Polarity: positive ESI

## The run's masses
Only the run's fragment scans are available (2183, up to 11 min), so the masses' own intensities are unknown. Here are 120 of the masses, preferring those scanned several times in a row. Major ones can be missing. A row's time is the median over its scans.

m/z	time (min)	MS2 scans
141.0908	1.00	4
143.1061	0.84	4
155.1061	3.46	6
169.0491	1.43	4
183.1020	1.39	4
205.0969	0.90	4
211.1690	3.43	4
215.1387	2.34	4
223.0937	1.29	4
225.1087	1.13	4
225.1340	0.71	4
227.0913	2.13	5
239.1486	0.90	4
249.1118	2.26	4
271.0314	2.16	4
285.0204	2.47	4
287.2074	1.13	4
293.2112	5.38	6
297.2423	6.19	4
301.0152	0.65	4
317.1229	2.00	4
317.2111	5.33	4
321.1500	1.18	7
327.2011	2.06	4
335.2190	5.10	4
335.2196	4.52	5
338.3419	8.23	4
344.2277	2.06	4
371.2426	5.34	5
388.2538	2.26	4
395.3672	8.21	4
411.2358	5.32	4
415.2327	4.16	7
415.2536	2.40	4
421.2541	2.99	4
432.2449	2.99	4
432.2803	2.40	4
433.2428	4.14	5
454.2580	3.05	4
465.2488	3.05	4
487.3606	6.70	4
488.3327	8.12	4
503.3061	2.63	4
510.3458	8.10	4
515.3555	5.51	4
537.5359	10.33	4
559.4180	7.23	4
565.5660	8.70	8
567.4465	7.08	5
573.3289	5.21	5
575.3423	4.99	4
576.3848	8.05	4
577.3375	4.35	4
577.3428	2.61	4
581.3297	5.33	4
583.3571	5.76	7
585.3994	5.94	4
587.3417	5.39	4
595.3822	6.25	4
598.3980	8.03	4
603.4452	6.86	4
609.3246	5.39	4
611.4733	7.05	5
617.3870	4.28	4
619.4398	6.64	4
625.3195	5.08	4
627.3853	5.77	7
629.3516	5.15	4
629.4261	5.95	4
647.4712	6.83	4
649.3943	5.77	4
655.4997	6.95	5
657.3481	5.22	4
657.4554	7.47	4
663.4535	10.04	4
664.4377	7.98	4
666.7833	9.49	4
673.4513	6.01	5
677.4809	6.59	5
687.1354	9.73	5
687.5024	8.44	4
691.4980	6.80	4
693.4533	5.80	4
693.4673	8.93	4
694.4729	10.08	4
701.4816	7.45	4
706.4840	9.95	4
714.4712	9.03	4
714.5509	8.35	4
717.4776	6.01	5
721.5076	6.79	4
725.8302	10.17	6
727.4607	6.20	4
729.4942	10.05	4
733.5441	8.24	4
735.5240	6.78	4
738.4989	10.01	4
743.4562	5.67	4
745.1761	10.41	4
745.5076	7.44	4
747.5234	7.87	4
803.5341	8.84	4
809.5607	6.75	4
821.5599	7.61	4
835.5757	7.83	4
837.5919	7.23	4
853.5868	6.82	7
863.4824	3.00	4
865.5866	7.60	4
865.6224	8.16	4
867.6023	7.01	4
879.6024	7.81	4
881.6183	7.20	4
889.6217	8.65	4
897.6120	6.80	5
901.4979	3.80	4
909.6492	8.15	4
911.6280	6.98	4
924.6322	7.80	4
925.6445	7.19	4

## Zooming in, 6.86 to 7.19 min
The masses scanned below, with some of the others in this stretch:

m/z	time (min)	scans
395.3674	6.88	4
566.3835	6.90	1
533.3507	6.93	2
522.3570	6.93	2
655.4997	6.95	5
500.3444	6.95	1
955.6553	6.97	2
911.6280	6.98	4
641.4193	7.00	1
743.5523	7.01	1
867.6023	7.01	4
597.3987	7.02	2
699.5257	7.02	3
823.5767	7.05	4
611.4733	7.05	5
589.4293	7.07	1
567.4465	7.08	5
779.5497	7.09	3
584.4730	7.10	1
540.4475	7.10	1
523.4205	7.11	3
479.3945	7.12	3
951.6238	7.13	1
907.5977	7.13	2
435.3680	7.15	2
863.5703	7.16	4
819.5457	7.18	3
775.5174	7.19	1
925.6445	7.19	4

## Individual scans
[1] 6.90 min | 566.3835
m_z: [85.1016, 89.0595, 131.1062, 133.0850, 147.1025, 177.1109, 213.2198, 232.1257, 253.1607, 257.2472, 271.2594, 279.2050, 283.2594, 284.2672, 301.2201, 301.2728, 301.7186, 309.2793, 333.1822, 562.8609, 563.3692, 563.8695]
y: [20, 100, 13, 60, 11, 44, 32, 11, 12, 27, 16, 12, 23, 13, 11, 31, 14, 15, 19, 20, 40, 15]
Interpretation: Small ions: 131.1062 C7H15O2+, 89.0595 C4H9O2+, 85.1016 C6H13+.

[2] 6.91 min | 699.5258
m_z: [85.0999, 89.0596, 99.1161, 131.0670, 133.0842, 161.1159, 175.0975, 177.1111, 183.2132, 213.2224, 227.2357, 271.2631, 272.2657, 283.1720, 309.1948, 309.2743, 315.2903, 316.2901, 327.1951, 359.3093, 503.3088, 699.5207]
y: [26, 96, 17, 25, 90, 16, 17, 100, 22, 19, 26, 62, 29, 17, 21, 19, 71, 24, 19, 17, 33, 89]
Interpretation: Best ion formula, uncertain: C36H75O12+. This scan alone may not settle the call.

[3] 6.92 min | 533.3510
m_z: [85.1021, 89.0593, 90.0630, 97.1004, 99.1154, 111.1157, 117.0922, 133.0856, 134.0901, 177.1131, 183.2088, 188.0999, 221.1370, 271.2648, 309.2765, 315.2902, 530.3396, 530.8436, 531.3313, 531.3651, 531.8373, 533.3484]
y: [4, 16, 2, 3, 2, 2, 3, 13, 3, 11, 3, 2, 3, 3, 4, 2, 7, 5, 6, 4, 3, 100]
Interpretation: Small ions: 133.0856 C6H13O3+, 97.1004 C7H13+, 89.0593 C4H9O2+.

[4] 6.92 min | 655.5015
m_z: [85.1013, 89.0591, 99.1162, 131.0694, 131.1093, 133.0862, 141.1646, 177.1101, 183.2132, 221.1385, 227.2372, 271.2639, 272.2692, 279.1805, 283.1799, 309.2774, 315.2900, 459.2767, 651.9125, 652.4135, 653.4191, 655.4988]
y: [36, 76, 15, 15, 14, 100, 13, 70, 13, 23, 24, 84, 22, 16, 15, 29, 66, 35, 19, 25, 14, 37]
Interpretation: Likely formula C34H70O11 ([M+H]+, ion C34H71O11+). (p = 0.79).
Peak formulas, by exact mass:
  85.1013: C6H13+
  89.0591: C4H9O2+
  99.1162: C7H15+
  131.0694: C6H11O3+
  133.0862: C6H13O3+
  221.1385: C10H21O5+
  227.2372: C15H31O+
  279.1805: C13H27O6+
  309.2774: C20H37O2+
  459.2767: C20H43O11+
  655.4988: precursor

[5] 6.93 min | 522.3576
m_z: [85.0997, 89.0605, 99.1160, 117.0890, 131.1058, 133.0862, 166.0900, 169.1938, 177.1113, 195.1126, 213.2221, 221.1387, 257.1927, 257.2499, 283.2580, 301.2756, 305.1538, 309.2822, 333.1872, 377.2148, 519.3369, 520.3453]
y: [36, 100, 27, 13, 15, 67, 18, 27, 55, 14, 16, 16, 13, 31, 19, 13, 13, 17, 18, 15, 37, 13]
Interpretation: Small ions: 169.1938 C12H25+, 133.0862 C6H13O3+, 99.1160 C7H15+.

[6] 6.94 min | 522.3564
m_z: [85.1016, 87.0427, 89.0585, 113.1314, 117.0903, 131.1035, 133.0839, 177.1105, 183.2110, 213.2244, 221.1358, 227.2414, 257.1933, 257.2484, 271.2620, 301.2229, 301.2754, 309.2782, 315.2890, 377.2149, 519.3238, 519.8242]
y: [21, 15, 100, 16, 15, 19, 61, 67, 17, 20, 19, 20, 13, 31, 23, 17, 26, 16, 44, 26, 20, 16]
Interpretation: Small ions: 113.1314 C8H17+, 85.1016 C6H13+.

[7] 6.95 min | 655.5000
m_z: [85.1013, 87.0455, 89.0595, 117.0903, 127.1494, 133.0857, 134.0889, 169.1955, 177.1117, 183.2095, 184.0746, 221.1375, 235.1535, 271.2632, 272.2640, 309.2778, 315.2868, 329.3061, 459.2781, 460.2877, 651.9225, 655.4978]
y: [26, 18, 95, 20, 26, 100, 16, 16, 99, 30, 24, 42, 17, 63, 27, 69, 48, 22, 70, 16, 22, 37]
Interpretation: Best ion formula, uncertain: C34H71O11+. (p = 0.73). Likely class: Organooxygen compounds.
Peak formulas, by exact mass:
  85.1013: C6H13+
  89.0595: C4H9O2+
  117.0903: C6H13O2+
  133.0857: C6H13O3+
  169.1955: C12H25+
  177.1117: C8H17O4+
  183.2095: C13H27+
  221.1375: C10H21O5+
  235.1535: C11H23O5+
  271.2632: C17H35O2+
  309.2778: C20H37O2+
  459.2781: C20H43O11+
  655.4978: precursor
Structure candidates for C34H70O11 [M+H]+, most likely first:
  0.40 CCCCCCCCCCCCCCOCCOCCOCCOCCOCCOCCOCCOCCOCCOCCO
  0.60 other

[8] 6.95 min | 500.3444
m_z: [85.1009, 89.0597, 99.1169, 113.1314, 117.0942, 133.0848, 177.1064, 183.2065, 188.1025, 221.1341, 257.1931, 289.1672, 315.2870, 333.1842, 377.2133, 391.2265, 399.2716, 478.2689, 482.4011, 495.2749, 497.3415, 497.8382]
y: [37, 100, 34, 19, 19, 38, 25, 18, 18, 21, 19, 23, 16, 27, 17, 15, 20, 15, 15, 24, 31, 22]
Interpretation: Small ions: 113.1314 C8H17+, 99.1169 C7H15+, 89.0597 C4H9O2+, 85.1009 C6H13+.

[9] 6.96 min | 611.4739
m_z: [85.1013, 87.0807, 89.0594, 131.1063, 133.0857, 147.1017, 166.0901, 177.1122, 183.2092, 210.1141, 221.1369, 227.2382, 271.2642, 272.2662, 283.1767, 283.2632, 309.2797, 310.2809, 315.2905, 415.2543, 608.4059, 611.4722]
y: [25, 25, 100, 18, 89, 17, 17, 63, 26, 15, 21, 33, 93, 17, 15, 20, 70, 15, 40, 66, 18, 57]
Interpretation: Likely formula C32H66O10 ([M+H]+, ion C32H67O10+). (p = 0.86).
Peak formulas, by exact mass:
  85.1013: C6H13+
  87.0807: C5H11O+
  89.0594: C4H9O2+
  131.1063: C7H15O2+
  133.0857: C6H13O3+
  147.1017: C7H15O3+
  177.1122: C8H17O4+
  183.2092: C13H27+
  221.1369: C10H21O5+
  283.2632: C18H35O2+
  415.2543: C18H39O10+
  611.4722: precursor
Structure candidates for C32H66O10 [M+H]+, most likely first:
  0.21 CCCCCCCCCCCCCCOCCOCCOCCOCCOCCOCCOCCOCCOCCO
  0.79 other

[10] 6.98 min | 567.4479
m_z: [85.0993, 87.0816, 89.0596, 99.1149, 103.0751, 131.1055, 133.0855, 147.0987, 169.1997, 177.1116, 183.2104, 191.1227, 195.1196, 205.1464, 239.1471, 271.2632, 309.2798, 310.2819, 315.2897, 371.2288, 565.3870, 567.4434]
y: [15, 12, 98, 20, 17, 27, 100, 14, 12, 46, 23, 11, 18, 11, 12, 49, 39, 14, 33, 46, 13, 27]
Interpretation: Likely formula C30H62O9 ([M+H]+, ion C30H63O9+). (p = 0.94).
Peak formulas, by exact mass:
  89.0596: C4H9O2+
  103.0751: C5H11O2+
  131.1055: C7H15O2+
  133.0855: C6H13O3+
  177.1116: C8H17O4+
  183.2104: C13H27+
  239.1471: C10H23O6+
  271.2632: C17H35O2+
  315.2897: C19H39O3+
  567.4434: precursor
Structure candidates for C30H62O9 [M+H]+, most likely first:
  0.41 CCCCCCCCCCCCCCOCCOCCOCCOCCOCCOCCOCCOCCO
  0.08 CCCCCCCCCCCCCOCCOCCOCCOCCOCCOCCOCCOCCOC
  0.51 other

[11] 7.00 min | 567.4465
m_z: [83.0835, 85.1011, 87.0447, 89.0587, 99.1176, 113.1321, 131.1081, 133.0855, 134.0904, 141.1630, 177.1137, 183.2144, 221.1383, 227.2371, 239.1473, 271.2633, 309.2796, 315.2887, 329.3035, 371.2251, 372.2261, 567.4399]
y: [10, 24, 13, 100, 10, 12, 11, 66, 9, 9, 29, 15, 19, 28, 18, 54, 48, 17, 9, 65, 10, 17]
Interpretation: Likely formula C30H62O9 ([M+H]+, ion C30H63O9+). (p = 0.95).
Peak formulas, by exact mass:
  85.1011: C6H13+
  87.0447: C4H7O2+
  89.0587: C4H9O2+
  113.1321: C8H17+
  133.0855: C6H13O3+
  141.1630: C10H21+
  221.1383: C10H21O5+
  227.2371: C15H31O+
  239.1473: C10H23O6+
  271.2633: C17H35O2+
  315.2887: C19H39O3+
  329.3035: C20H41O3+
  371.2251: C16H35O9+
  567.4399: precursor
Structure candidates for C30H62O9 [M+H]+, most likely first:
  0.41 CCCCCCCCCCCCCCOCCOCCOCCOCCOCCOCCOCCOCCO
  0.08 CCCCCCCCCCCCCOCCOCCOCCOCCOCCOCCOCCOCCOC
  0.51 other

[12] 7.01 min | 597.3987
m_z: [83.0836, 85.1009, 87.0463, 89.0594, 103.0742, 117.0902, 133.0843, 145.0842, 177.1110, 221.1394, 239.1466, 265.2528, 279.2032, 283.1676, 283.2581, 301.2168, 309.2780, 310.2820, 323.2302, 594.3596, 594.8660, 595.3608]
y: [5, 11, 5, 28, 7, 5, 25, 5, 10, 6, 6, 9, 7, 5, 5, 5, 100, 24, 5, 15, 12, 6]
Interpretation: Small ions: 89.0594 C4H9O2+, 85.1009 C6H13+.

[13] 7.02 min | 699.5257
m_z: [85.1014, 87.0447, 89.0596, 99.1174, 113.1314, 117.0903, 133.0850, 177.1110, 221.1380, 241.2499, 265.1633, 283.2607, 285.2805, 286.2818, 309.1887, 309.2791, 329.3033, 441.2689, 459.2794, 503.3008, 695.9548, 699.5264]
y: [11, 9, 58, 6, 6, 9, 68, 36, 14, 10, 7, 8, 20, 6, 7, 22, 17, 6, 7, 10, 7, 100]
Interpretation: Likely formula C36H74O12 ([M+H]+, ion C36H75O12+). (p = 0.92).
Peak formulas, by exact mass:
  85.1014: C6H13+
  87.0447: C4H7O2+
  89.0596: C4H9O2+
  99.1174: C7H15+
  113.1314: C8H17+
  117.0903: C6H13O2+
  133.0850: C6H13O3+
  177.1110: C8H17O4+
  221.1380: C10H21O5+
  265.1633: C12H25O6+
  309.1887: C14H29O7+
  309.2791: C20H37O2+
  329.3033: C20H41O3+
  441.2689: C20H41O10+
  459.2794: C20H43O11+
  699.5264: precursor
Structure candidates for C36H74O12 [M+H]+, most likely first:
  0.47 CCCCCCCCCCCCCCOCCOCCOCCOCCOCCOCCOCCOCCOCCOCCOCCO
  0.53 other

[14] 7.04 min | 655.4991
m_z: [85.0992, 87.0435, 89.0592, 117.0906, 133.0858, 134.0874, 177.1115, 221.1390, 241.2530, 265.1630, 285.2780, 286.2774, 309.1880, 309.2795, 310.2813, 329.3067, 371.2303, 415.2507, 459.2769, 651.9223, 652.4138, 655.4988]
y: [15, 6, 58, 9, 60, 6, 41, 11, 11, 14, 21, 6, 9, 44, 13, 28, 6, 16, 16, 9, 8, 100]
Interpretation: Likely formula C34H70O11 ([M+H]+, ion C34H71O11+). (p = 0.94).
Peak formulas, by exact mass:
  87.0435: C4H7O2+
  89.0592: C4H9O2+
  117.0906: C6H13O2+
  133.0858: C6H13O3+
  177.1115: C8H17O4+
  265.1630: C12H25O6+
  285.2780: C18H37O2+
  415.2507: C18H39O10+
  459.2769: C20H43O11+
  655.4988: precursor
Structure candidates for C34H70O11 [M+H]+, most likely first:
  0.47 CCCCCCCCCCCCCCOCCOCCOCCOCCOCCOCCOCCOCCOCCOCCO
  0.53 other

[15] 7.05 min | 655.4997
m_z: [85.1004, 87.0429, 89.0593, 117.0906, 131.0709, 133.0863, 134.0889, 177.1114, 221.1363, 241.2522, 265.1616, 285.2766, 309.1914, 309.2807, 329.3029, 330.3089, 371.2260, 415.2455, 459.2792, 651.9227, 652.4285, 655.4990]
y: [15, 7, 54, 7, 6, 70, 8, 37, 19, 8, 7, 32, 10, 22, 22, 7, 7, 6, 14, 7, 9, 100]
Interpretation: Likely formula C34H70O11 ([M+H]+, ion C34H71O11+). (p = 0.95). Likely class: Organooxygen compounds.
Peak formulas, by exact mass:
  85.1004: C6H13+
  87.0429: C4H7O2+
  89.0593: C4H9O2+
  117.0906: C6H13O2+
  133.0863: C6H13O3+
  177.1114: C8H17O4+
  241.2522: C16H33O+
  285.2766: C18H37O2+
  329.3029: C20H41O3+
  371.2260: C16H35O9+
  459.2792: C20H43O11+
  655.4990: precursor
Structure candidates for C34H70O11 [M+H]+, most likely first:
  0.47 CCCCCCCCCCCCCCOCCOCCOCCOCCOCCOCCOCCOCCOCCOCCO
  0.53 other

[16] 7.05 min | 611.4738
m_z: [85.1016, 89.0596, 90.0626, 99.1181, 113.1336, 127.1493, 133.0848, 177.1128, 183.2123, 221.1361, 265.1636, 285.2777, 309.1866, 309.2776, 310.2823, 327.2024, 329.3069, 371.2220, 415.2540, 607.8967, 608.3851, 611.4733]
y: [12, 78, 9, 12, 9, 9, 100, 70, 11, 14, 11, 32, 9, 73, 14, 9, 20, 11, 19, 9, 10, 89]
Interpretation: Likely formula C32H66O10 ([M+H]+, ion C32H67O10+). This scan alone may not settle the call. (p = 0.75).
Peak formulas, by exact mass:
  85.1016: C6H13+
  89.0596: C4H9O2+
  133.0848: C6H13O3+
  265.1636: C12H25O6+
  285.2777: C18H37O2+
  309.2776: C20H37O2+
  415.2540: C18H39O10+
  611.4733: precursor
Structure candidates for C32H66O10 [M+H]+, most likely first:
  0.31 CCCCCCCCCCCCCCOCCOCCOCCOCCOCCOCCOCCOCCOCCO
  0.03 CCCCCCCCCCCCOCC(C)OCC(C)OCCOCCOCCOCCOCCOCCOCCO
  0.66 other

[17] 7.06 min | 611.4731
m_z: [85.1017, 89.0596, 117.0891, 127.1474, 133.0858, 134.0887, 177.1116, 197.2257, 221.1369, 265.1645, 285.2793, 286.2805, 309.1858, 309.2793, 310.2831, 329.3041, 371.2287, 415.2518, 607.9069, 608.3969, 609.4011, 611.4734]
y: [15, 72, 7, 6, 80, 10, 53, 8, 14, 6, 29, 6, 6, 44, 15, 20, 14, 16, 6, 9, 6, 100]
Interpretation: [M+H]+ of C32H66O10; a weak lead is CCCCCCCCCCCCCCOCCOCCOCCOCCOCCOCCOCCOCCOCCO or something close to it. (p = 0.70).
Peak formulas, by exact mass:
  85.1017: C6H13+
  89.0596: C4H9O2+
  127.1474: C9H19+
  133.0858: C6H13O3+
  177.1116: C8H17O4+
  197.2257: C14H29+
  221.1369: C10H21O5+
  265.1645: C12H25O6+
  309.2793: C20H37O2+
  329.3041: C20H41O3+
  415.2518: C18H39O10+
  611.4734: precursor

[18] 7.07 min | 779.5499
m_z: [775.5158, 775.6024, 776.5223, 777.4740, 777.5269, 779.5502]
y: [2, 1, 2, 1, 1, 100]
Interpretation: Best ion formula, uncertain: C39H80NaO13+. This ion alone may not settle the call.

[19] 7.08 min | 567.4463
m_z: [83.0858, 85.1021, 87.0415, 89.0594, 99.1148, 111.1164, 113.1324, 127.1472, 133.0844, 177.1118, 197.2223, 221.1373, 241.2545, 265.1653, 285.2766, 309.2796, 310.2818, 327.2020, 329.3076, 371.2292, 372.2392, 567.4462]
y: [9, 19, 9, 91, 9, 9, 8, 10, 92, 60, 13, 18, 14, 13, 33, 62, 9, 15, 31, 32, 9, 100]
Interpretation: Best ion formula, uncertain: C30H63O9+. This scan alone may not settle the call.

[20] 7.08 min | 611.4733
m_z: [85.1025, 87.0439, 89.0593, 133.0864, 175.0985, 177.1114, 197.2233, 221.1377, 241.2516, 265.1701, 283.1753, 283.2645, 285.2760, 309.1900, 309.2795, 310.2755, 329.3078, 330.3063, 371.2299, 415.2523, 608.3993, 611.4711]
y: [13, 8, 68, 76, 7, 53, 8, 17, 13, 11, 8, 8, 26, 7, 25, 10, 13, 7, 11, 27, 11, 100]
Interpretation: Likely formula C32H66O10 ([M+H]+, ion C32H67O10+). This scan alone may not settle the call. (p = 0.78).
Peak formulas, by exact mass:
  87.0439: C4H7O2+
  89.0593: C4H9O2+
  133.0864: C6H13O3+
  177.1114: C8H17O4+
  221.1377: C10H21O5+
  241.2516: C16H33O+
  283.1753: C12H27O7+
  309.1900: C14H29O7+
  415.2523: C18H39O10+
  611.4711: precursor
Structure candidates for C32H66O10 [M+H]+, most likely first:
  0.31 CCCCCCCCCCCCCCOCCOCCOCCOCCOCCOCCOCCOCCOCCO
  0.05 CC(C)(C)OCCCCCCCCCCCCOCCOCCOCCOCCOCCOCCOCCOCCO
  0.03 CCCCCCCCCCCCOCCCCOCCOCCOCCOCCOCCOCCOCCOCCO
  0.61 other

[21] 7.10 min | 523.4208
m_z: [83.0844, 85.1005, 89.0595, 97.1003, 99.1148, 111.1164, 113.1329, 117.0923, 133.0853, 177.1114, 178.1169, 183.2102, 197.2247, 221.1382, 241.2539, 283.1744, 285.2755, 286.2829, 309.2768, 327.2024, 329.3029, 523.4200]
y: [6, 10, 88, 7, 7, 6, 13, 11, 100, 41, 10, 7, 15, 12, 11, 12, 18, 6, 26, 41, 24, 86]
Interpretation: Likely formula C28H58O8 ([M+H]+, ion C28H59O8+). (p = 0.94). Likely class: Organooxygen compounds.
Peak formulas, by exact mass:
  83.0844: C6H11+
  85.1005: C6H13+
  97.1003: C7H13+
  111.1164: C8H15+
  113.1329: C8H17+
  183.2102: C13H27+
  283.1744: C12H27O7+
  329.3029: C20H41O3+
  523.4200: precursor
Structure candidates for C28H58O8 [M+H]+, most likely first:
  0.45 CCCCCCCCCCCCCCOCCOCCOCCOCCOCCOCCOCCO
  0.55 other

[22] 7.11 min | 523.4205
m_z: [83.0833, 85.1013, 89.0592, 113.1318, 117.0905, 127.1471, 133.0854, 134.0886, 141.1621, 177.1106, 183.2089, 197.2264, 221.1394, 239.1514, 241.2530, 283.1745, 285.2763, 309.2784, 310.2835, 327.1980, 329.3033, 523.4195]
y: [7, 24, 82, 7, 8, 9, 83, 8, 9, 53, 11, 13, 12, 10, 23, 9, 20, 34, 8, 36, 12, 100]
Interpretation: Likely formula C28H58O8 ([M+H]+, ion C28H59O8+). (p = 0.93).
Peak formulas, by exact mass:
  85.1013: C6H13+
  113.1318: C8H17+
  117.0905: C6H13O2+
  127.1471: C9H19+
  197.2264: C14H29+
  283.1745: C12H27O7+
  329.3033: C20H41O3+
  523.4195: precursor
Structure candidates for C28H58O8 [M+H]+, most likely first:
  0.45 CCCCCCCCCCCCCCOCCOCCOCCOCCOCCOCCOCCO
  0.55 other

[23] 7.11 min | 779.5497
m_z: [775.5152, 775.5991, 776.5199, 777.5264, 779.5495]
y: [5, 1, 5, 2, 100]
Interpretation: Best ion formula, uncertain: C39H80NaO13+. This ion alone may not settle the call.

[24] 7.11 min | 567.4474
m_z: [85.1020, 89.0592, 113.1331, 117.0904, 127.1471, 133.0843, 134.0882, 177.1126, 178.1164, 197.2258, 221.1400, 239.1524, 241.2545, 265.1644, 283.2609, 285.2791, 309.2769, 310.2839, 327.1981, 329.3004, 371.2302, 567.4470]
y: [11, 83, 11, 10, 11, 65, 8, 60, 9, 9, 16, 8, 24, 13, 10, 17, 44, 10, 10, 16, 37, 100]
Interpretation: Best ion formula, uncertain: C30H63O9+. This scan alone may not settle the call.

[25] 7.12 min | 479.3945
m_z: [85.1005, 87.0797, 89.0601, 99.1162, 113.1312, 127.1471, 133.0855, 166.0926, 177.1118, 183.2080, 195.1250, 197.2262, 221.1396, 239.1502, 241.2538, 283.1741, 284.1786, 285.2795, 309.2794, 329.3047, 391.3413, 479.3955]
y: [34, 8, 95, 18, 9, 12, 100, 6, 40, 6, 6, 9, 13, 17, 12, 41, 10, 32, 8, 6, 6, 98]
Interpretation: Likely formula C26H54O7 ([M+H]+, ion C26H55O7+). (p = 0.97). Likely class: Organooxygen compounds.
Peak formulas, by exact mass:
  85.1005: C6H13+
  87.0797: C5H11O+
  99.1162: C7H15+
  113.1312: C8H17+
  127.1471: C9H19+
  197.2262: C14H29+
  283.1741: C12H27O7+
  329.3047: C20H41O3+
  391.3413: C22H47O5+ loss of C4H8O2
  479.3955: precursor
Structure candidates for C26H54O7 [M+H]+, most likely first:
  0.47 3,6,9,12,15,18-Hexaoxadotriacontan-1-ol, CCCCCCCCCCCCCCOCCOCCOCCOCCOCCOCCO
  0.53 other

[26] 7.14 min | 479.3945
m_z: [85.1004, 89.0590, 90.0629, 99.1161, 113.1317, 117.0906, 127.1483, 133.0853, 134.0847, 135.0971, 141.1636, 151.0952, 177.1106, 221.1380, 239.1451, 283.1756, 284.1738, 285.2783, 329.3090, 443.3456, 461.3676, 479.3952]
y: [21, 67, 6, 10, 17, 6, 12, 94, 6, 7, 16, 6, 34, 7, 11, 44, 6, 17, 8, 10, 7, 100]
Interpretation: Likely formula C26H54O7 ([M+H]+, ion C26H55O7+). (p = 0.97). Likely class: Organooxygen compounds.
Peak formulas, by exact mass:
  85.1004: C6H13+
  99.1161: C7H15+
  113.1317: C8H17+
  117.0906: C6H13O2+
  127.1483: C9H19+
  141.1636: C10H21+
  151.0952: C6H15O4+
  283.1756: C12H27O7+
  285.2783: C18H37O2+
  479.3952: precursor
Structure candidates for C26H54O7 [M+H]+, most likely first:
  0.47 3,6,9,12,15,18-Hexaoxadotriacontan-1-ol, CCCCCCCCCCCCCCOCCOCCOCCOCCOCCOCCO
  0.53 other

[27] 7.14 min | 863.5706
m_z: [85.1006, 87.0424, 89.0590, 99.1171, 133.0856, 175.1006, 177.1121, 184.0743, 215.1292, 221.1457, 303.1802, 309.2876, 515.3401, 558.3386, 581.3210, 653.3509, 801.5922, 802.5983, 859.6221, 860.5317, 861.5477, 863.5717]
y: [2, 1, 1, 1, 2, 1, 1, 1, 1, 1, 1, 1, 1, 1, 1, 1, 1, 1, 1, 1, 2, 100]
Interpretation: Small ions: 133.0856 C6H13O3+, 99.1171 C7H15+, 89.0590 C4H9O2+, 85.1006 C6H13+.

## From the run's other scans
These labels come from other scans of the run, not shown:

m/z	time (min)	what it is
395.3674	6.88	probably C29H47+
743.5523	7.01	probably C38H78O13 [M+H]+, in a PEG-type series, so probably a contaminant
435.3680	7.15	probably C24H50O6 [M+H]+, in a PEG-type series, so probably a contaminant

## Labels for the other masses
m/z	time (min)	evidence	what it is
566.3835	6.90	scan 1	unassigned
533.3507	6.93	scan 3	unassigned
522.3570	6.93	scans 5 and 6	unassigned
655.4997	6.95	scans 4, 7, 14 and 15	probably C34H70O11 [M+H]+, in a PEG-type series, so probably a contaminant
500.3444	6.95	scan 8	unassigned
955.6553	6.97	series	probably an ethoxylated polymer, one of a series 44.026 Da apart in neutral mass
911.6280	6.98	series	probably an ethoxylated polymer, one of a series 44.026 Da apart in neutral mass
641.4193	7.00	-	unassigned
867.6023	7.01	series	probably an ethoxylated polymer, one of a series 44.026 Da apart in neutral mass
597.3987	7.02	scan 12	unassigned
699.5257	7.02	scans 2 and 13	probably C36H74O12 [M+H]+, in a PEG-type series, so probably a contaminant
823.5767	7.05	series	probably an ethoxylated polymer, one of a series 44.026 Da apart in neutral mass
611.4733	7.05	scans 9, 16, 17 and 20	tentatively CCCCCCCCCCCCCCOCCOCCOCCOCCOCCOCCOCCOCCOCCO or an isomer, C32H66O10 [M+H]+, usually a lab contaminant
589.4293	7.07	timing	probably [M+Na]+ of the molecule that gives 567.4465 (C30H62O9), in a PEG-type series, so probably a contaminant
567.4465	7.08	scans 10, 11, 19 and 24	probably C30H62O9 [M+H]+, in a PEG-type series, so probably a contaminant
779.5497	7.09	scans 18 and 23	tentatively C39H80NaO13+, in a PEG-type series, so probably a contaminant
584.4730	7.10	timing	probably [M+NH4]+ of the molecule that gives 567.4465 (C30H62O9), in a PEG-type series, so probably a contaminant
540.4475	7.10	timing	probably [M+NH4]+ of the molecule that gives 523.4205 (C28H58O8), in a PEG-type series, so probably a contaminant
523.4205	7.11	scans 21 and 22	probably C28H58O8 [M+H]+, in a PEG-type series, so probably a contaminant
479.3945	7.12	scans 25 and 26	probably C26H54O7 [M+H]+, in a PEG-type series, so probably a contaminant
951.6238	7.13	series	probably an ethoxylated polymer, one of a series 44.026 Da apart in neutral mass
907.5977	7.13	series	probably an ethoxylated polymer, one of a series 44.026 Da apart in neutral mass
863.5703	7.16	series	probably an ethoxylated polymer, one of a series 44.026 Da apart in neutral mass
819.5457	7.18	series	probably an ethoxylated polymer, one of a series 44.026 Da apart in neutral mass
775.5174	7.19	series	probably an ethoxylated polymer, one of a series 44.026 Da apart in neutral mass
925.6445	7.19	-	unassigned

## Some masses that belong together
- At 7.08 min, 3 masses probably come from one molecule, C30H62O9, in a PEG-type series, so probably a contaminant: 567.4465 [M+H]+, 589.4293 [M+Na]+ and 584.4730 [M+NH4]+.
- At 7.11 min, 2 masses probably come from one molecule, C28H58O8, in a PEG-type series, so probably a contaminant: 523.4205 [M+H]+ and 540.4475 [M+NH4]+.